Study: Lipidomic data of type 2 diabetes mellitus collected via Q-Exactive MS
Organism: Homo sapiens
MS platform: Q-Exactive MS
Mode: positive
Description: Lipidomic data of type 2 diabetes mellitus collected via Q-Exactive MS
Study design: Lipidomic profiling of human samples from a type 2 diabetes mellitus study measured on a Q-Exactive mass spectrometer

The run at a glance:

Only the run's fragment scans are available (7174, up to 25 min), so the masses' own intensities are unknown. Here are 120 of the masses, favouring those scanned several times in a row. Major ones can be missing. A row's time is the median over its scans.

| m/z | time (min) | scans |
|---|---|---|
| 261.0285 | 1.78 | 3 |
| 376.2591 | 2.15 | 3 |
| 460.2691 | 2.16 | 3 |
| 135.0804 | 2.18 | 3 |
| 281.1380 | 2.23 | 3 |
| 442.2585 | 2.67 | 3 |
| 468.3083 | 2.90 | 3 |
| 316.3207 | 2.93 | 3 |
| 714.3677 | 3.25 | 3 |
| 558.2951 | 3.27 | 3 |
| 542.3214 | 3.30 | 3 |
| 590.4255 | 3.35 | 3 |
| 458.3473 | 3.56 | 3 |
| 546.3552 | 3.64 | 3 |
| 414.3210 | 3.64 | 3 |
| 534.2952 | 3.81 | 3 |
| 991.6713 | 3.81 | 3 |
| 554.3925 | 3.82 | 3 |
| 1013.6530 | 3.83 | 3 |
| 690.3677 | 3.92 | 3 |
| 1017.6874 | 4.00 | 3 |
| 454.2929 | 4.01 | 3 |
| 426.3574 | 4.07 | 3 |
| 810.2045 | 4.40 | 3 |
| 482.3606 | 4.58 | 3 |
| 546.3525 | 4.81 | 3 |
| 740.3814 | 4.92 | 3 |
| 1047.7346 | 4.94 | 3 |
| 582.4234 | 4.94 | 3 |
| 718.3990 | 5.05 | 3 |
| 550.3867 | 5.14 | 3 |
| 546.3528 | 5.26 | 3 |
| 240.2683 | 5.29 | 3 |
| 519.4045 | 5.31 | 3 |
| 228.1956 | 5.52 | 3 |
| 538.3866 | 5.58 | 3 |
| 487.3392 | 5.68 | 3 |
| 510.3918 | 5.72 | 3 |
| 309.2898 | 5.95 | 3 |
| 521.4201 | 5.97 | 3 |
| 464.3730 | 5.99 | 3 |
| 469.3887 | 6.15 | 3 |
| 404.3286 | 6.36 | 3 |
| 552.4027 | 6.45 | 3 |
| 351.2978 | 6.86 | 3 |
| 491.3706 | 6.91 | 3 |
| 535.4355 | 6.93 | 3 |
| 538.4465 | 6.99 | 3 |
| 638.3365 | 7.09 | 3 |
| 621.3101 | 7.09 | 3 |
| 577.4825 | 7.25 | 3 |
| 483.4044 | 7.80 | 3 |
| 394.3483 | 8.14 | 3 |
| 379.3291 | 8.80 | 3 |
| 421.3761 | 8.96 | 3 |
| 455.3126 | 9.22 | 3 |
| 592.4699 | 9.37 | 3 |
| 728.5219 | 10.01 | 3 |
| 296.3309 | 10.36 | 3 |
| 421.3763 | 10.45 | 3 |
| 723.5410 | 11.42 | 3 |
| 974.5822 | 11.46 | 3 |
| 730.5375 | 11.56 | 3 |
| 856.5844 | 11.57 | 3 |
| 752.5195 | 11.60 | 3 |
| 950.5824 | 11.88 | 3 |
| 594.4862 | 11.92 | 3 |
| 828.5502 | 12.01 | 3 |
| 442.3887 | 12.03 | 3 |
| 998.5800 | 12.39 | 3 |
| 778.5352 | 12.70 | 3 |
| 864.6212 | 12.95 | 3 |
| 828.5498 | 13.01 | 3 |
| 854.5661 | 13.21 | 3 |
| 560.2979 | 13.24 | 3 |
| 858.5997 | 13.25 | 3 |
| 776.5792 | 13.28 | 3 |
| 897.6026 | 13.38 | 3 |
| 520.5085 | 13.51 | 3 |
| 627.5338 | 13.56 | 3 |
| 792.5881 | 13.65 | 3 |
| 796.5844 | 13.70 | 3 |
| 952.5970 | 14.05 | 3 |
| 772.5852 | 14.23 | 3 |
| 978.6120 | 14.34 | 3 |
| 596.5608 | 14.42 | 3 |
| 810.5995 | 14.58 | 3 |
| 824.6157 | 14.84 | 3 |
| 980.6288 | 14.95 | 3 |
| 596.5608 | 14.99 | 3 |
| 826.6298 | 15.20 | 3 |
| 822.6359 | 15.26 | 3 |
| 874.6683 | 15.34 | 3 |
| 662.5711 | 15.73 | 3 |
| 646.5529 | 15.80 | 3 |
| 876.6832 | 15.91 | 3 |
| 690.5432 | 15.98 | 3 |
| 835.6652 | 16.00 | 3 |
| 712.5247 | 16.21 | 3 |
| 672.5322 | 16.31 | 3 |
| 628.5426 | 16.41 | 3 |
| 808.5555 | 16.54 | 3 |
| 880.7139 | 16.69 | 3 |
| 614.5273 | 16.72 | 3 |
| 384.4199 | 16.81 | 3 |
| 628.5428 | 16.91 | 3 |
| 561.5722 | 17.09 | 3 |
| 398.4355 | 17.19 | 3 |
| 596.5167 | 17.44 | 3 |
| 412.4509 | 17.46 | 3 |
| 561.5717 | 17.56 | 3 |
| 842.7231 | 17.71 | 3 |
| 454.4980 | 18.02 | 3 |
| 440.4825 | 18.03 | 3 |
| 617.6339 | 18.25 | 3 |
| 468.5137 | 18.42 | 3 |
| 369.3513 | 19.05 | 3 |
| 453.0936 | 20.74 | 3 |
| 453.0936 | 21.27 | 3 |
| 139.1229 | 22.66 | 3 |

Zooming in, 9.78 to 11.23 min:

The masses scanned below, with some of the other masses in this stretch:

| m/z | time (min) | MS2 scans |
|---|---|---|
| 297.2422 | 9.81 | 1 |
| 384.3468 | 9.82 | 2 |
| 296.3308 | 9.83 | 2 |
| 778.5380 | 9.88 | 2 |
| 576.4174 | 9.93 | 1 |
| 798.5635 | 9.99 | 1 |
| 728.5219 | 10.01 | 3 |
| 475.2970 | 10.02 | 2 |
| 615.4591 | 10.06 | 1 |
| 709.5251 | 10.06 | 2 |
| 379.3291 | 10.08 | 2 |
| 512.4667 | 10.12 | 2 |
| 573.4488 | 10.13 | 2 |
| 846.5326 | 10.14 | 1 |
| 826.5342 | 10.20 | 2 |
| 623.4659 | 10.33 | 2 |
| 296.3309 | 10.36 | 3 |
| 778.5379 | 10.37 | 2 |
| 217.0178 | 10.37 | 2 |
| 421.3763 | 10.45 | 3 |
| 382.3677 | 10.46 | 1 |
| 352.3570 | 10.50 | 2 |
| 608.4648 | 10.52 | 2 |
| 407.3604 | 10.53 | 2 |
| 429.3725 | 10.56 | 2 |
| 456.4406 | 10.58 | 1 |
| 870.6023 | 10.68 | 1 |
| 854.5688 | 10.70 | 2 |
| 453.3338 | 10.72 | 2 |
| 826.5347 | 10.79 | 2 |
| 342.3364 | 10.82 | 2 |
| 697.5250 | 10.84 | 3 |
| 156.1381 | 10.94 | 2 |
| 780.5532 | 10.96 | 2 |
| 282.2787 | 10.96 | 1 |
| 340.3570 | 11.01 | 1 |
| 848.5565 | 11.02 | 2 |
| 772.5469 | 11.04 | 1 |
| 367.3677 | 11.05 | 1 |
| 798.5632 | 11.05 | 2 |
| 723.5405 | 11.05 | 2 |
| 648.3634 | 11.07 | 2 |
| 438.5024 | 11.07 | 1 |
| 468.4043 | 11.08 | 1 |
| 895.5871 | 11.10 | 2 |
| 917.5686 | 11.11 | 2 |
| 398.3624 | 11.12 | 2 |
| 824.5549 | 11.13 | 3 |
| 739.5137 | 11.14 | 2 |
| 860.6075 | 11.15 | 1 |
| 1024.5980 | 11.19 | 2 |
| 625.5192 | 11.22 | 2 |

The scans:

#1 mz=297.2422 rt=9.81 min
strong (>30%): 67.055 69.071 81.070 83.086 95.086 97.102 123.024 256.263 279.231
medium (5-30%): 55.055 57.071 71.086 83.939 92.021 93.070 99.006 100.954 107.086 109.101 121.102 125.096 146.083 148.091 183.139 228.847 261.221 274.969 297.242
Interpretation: Ion formula C18H33O3+; adduct and structure open. (p = 1.00).
Peaks:
  297.242 C18H33O3+ precursor
  183.139 C11H19O2+
  125.096 C8H13O+
  121.102 C9H13+
  109.101 C8H13+
  107.086 C8H11+
  97.102 C7H13+
  95.086 C7H11+
  93.070 C7H9+
  83.086 C6H11+
  81.070 C6H9+
  71.086 C5H11+
  69.071 C5H9+
  67.055 C5H7+
  57.071 C4H9+
  55.055 C4H7+

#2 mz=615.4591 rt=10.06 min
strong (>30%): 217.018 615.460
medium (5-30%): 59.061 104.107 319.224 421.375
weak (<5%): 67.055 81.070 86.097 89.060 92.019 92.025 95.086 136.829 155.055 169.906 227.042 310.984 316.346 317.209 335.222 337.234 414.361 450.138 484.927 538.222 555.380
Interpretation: By mass alone: 104.107 C5H14NO+, 92.025 C4H2N3+, 81.070 C6H9+, 67.055 C5H7+. Possible markers: 104.107 (choline). No formula scored well. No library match.

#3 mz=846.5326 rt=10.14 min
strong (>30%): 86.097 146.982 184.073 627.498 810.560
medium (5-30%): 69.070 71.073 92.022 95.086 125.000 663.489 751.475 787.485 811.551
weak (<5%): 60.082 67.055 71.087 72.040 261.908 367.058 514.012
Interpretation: Mass differences fit HCl to 810.560. By mass alone: 95.086 C7H11+, 86.097 C5H12N+, 69.070 C5H9+. No formula scored well. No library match.

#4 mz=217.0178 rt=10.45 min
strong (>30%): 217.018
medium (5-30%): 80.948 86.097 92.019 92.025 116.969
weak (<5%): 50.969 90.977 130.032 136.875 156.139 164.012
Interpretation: Likely inorganic or metal-containing ion. This scan alone may not settle the call. (p = 0.78)

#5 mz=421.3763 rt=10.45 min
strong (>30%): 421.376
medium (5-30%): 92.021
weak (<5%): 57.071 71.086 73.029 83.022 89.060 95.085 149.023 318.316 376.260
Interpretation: By mass alone: 95.085 C7H11+, 89.060 C4H9O2+, 73.029 C3H5O2+, 71.086 C5H11+, 57.071 C4H9+. Possible markers: 89.060 (polyethylene glycol unit). No formula scored well. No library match.

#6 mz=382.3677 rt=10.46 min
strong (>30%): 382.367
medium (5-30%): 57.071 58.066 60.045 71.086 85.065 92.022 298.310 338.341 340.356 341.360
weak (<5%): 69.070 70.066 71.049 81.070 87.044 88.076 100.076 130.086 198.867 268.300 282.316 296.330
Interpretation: Ion formula probably C24H48NO2+. (p = 0.84).
Peaks:
  382.367 C24H48NO2+ precursor
  282.316 C19H40N+
  268.300 C18H38N+
  130.086 C6H12NO2+
  100.076 C5H10NO+
  88.076 C4H10NO+
  87.044 C4H7O2+
  85.065 C5H9O+
  81.070 C6H9+
  71.086 C5H11+
  71.049 C4H7O+
  70.066 C4H8N+
  69.070 C5H9+
  60.045 C2H6NO+
  58.066 C3H8N+
  57.071 C4H9+

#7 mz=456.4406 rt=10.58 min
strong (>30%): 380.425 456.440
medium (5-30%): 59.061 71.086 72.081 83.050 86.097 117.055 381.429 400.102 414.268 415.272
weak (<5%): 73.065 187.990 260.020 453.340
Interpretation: By mass alone: 117.055 C5H9O3+, 86.097 C5H12N+, 83.050 C5H7O+, 72.081 C4H10N+, 71.086 C5H11+, 59.061 C2H7N2+. Possible markers: 86.097 (leucine or isoleucine immonium). No formula scored well. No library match.

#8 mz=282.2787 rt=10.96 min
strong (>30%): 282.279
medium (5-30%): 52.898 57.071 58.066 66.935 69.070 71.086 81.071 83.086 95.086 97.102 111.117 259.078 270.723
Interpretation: Ion C18H36NO+, likely [M+H]+ of C18H35NO; structure open. (p = 0.71).
Possible structures for C18H35NO [M+H]+ (probability):
  CCCCCCCCCCCCCCC(=O)NC1CC1 (in silico): 0.17
  C=CCNC(=O)CCCCCCCCCCCCCC (in silico): 0.03
  not listed: 0.80
Peaks:
  282.279 C18H36NO+ precursor
  111.117 C8H15+
  97.102 C7H13+
  95.086 C7H11+
  83.086 C6H11+
  81.071 C6H9+
  71.086 C5H11+
  69.070 C5H9+
  58.066 C3H8N+
  57.071 C4H9+

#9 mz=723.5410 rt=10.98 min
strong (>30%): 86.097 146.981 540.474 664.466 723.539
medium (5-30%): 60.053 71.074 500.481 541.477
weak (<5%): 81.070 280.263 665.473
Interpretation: Ion formula C39H77N2NaO6P+; adduct and structure open.

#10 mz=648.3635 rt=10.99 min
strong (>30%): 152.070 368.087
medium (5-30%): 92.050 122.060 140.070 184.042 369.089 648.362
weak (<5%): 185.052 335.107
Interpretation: By mass alone: 122.060 C7H8NO+, 92.050 C6H6N+. No formula scored well. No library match.

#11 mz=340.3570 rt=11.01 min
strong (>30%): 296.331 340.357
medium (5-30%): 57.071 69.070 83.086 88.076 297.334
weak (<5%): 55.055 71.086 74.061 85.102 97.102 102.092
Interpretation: Ion formula C22H46NO+; adduct and structure open.

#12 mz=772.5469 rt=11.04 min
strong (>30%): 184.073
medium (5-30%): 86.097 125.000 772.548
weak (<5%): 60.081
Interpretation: Likely the lipid PC 34:3;O (C42H78NO9P, [M+H]+). (p = 0.87).
Peaks:
  772.548 C42H79NO9P+ precursor
  184.073 C5H15NO4P+
  125.000 C2H6O4P+
  86.097 C5H12N+

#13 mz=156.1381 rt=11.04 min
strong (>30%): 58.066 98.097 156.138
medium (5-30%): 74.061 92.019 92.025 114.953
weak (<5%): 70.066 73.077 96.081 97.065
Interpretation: Tentatively Triacetonamine, CC1(C)CC(=O)CC(C)(C)N1 (C9H17NO, [M+H]+). (p = 0.65).
Possible structures for C9H17NO [M+H]+ (probability):
  Triacetonamine, CC1(C)CC(=O)CC(C)(C)N1: 0.65
  not listed: 0.35
Peaks:
  156.138 C9H18NO+ precursor
  98.097 C6H12N+ (C3H6O lost)
  96.081 C6H10N+ (C3H8O lost)
  74.061 C3H8NO+ (C6H10 lost)
  58.066 C3H8N+ (C6H10O lost)

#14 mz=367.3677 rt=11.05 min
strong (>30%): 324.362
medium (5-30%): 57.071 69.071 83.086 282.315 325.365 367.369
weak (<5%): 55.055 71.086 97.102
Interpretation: Ion C23H47N2O+, likely [M+H]+ of C23H46N2O; structure open.

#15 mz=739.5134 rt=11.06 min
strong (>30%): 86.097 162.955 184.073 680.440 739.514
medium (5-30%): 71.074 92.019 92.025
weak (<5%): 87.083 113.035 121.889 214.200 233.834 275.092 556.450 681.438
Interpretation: By mass alone: 92.025 C4H2N3+, 86.097 C5H12N+. No formula scored well. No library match.

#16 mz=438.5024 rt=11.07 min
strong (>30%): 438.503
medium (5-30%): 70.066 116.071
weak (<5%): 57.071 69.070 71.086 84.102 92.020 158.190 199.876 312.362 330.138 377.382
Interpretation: Ion formula probably C30H64N+.

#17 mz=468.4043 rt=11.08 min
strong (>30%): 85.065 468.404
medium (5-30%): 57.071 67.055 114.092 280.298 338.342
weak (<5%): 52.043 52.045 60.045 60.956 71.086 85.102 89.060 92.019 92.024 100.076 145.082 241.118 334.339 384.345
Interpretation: Formula candidates: C28H54NO4+ 0.79. If right, neutral C28H53NO4, [M+H]+. Under C28H54NO4+: assigned ions: 338.342 C22H44NO+, 114.092 C6H12NO+, 100.076 C5H10NO+, 85.102 C6H13+, 85.065 C5H9O+, 71.086 C5H11+, 67.055 C5H7+, 60.045 C2H6NO+, 57.071 C4H9+. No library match.

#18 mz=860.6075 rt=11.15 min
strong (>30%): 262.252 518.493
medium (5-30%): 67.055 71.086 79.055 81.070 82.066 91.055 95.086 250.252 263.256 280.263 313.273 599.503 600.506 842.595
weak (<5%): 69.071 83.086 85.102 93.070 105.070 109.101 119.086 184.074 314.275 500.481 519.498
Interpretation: Ion formula C46H86NO13+; adduct and structure open.

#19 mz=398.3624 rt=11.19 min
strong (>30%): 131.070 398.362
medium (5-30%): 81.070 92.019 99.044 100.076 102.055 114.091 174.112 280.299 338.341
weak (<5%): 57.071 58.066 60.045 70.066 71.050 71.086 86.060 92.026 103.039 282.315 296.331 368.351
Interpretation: Mass differences fit C2H4O2 to 338.341. Formula candidates: C24H48NO3+ 0.82. If right, neutral C24H47NO3, [M+H]+. Under C24H48NO3+: assigned product ions: 174.112 C8H16NO3+, 131.070 C6H11O3+, 114.091 C6H12NO+, 103.039 C4H7O3+, 102.055 C4H8NO2+, 100.076 C5H10NO+, 99.044 C5H7O2+, 81.070 C6H9+, 71.086 C5H11+, 70.066 C4H8N+, 58.066 C3H8N+, 57.071 C4H9+. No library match.

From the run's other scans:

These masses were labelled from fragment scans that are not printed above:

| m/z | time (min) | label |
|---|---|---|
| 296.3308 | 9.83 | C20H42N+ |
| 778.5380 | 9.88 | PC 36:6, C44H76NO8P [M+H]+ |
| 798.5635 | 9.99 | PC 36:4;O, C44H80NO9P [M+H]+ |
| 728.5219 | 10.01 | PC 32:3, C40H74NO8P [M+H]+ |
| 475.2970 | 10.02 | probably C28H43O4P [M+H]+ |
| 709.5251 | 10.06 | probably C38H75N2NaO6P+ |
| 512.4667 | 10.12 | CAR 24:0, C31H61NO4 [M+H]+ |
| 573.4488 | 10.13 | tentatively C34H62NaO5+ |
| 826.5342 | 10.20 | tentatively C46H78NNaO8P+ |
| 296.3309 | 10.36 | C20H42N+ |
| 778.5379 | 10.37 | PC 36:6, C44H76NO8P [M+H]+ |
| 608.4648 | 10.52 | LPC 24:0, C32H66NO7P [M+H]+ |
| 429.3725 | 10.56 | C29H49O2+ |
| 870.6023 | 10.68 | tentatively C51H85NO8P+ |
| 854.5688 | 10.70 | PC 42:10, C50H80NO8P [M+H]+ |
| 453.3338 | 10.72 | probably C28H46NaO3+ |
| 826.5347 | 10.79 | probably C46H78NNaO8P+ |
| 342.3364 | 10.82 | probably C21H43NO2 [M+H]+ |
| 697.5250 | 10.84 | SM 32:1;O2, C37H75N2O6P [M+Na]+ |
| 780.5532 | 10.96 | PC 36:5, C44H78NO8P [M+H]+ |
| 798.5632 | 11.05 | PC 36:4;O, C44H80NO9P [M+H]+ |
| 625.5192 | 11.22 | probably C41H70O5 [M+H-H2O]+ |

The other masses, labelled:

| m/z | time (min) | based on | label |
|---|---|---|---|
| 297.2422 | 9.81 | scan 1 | C18H33O3+ |
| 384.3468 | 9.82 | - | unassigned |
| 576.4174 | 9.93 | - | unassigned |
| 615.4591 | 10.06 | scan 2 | unassigned |
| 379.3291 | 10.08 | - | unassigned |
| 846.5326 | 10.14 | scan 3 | unassigned |
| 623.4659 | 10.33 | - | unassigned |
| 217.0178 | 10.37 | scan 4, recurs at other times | probably an inorganic or metal-containing ion (perhaps background, or a peak's tail) |
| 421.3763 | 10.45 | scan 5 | unassigned |
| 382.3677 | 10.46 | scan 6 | tentatively C24H48NO2+ |
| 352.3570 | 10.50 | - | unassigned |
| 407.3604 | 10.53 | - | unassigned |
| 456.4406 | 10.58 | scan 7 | unassigned |
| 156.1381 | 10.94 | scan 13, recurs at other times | tentatively Triacetonamine, C9H17NO [M+H]+, usually a lab contaminant (perhaps background, or a peak's tail) |
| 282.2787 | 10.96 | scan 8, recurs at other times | probably C18H35NO [M+H]+ (perhaps background, or a peak's tail) |
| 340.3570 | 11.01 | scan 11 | probably C22H46NO+ |
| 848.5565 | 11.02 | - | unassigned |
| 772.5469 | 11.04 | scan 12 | likely PC 34:3;O, C42H78NO9P [M+H]+ |
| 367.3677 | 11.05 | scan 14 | probably C23H46N2O [M+H]+ |
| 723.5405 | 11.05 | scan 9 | probably C39H77N2NaO6P+ |
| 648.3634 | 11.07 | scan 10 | unassigned |
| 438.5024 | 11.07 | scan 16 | tentatively C30H64N+ |
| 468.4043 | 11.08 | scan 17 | unassigned |
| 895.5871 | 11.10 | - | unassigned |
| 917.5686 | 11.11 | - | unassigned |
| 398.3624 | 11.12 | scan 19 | unassigned |
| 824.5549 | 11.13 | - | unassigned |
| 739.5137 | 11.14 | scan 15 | unassigned |
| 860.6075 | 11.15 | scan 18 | probably C46H86NO13+ |
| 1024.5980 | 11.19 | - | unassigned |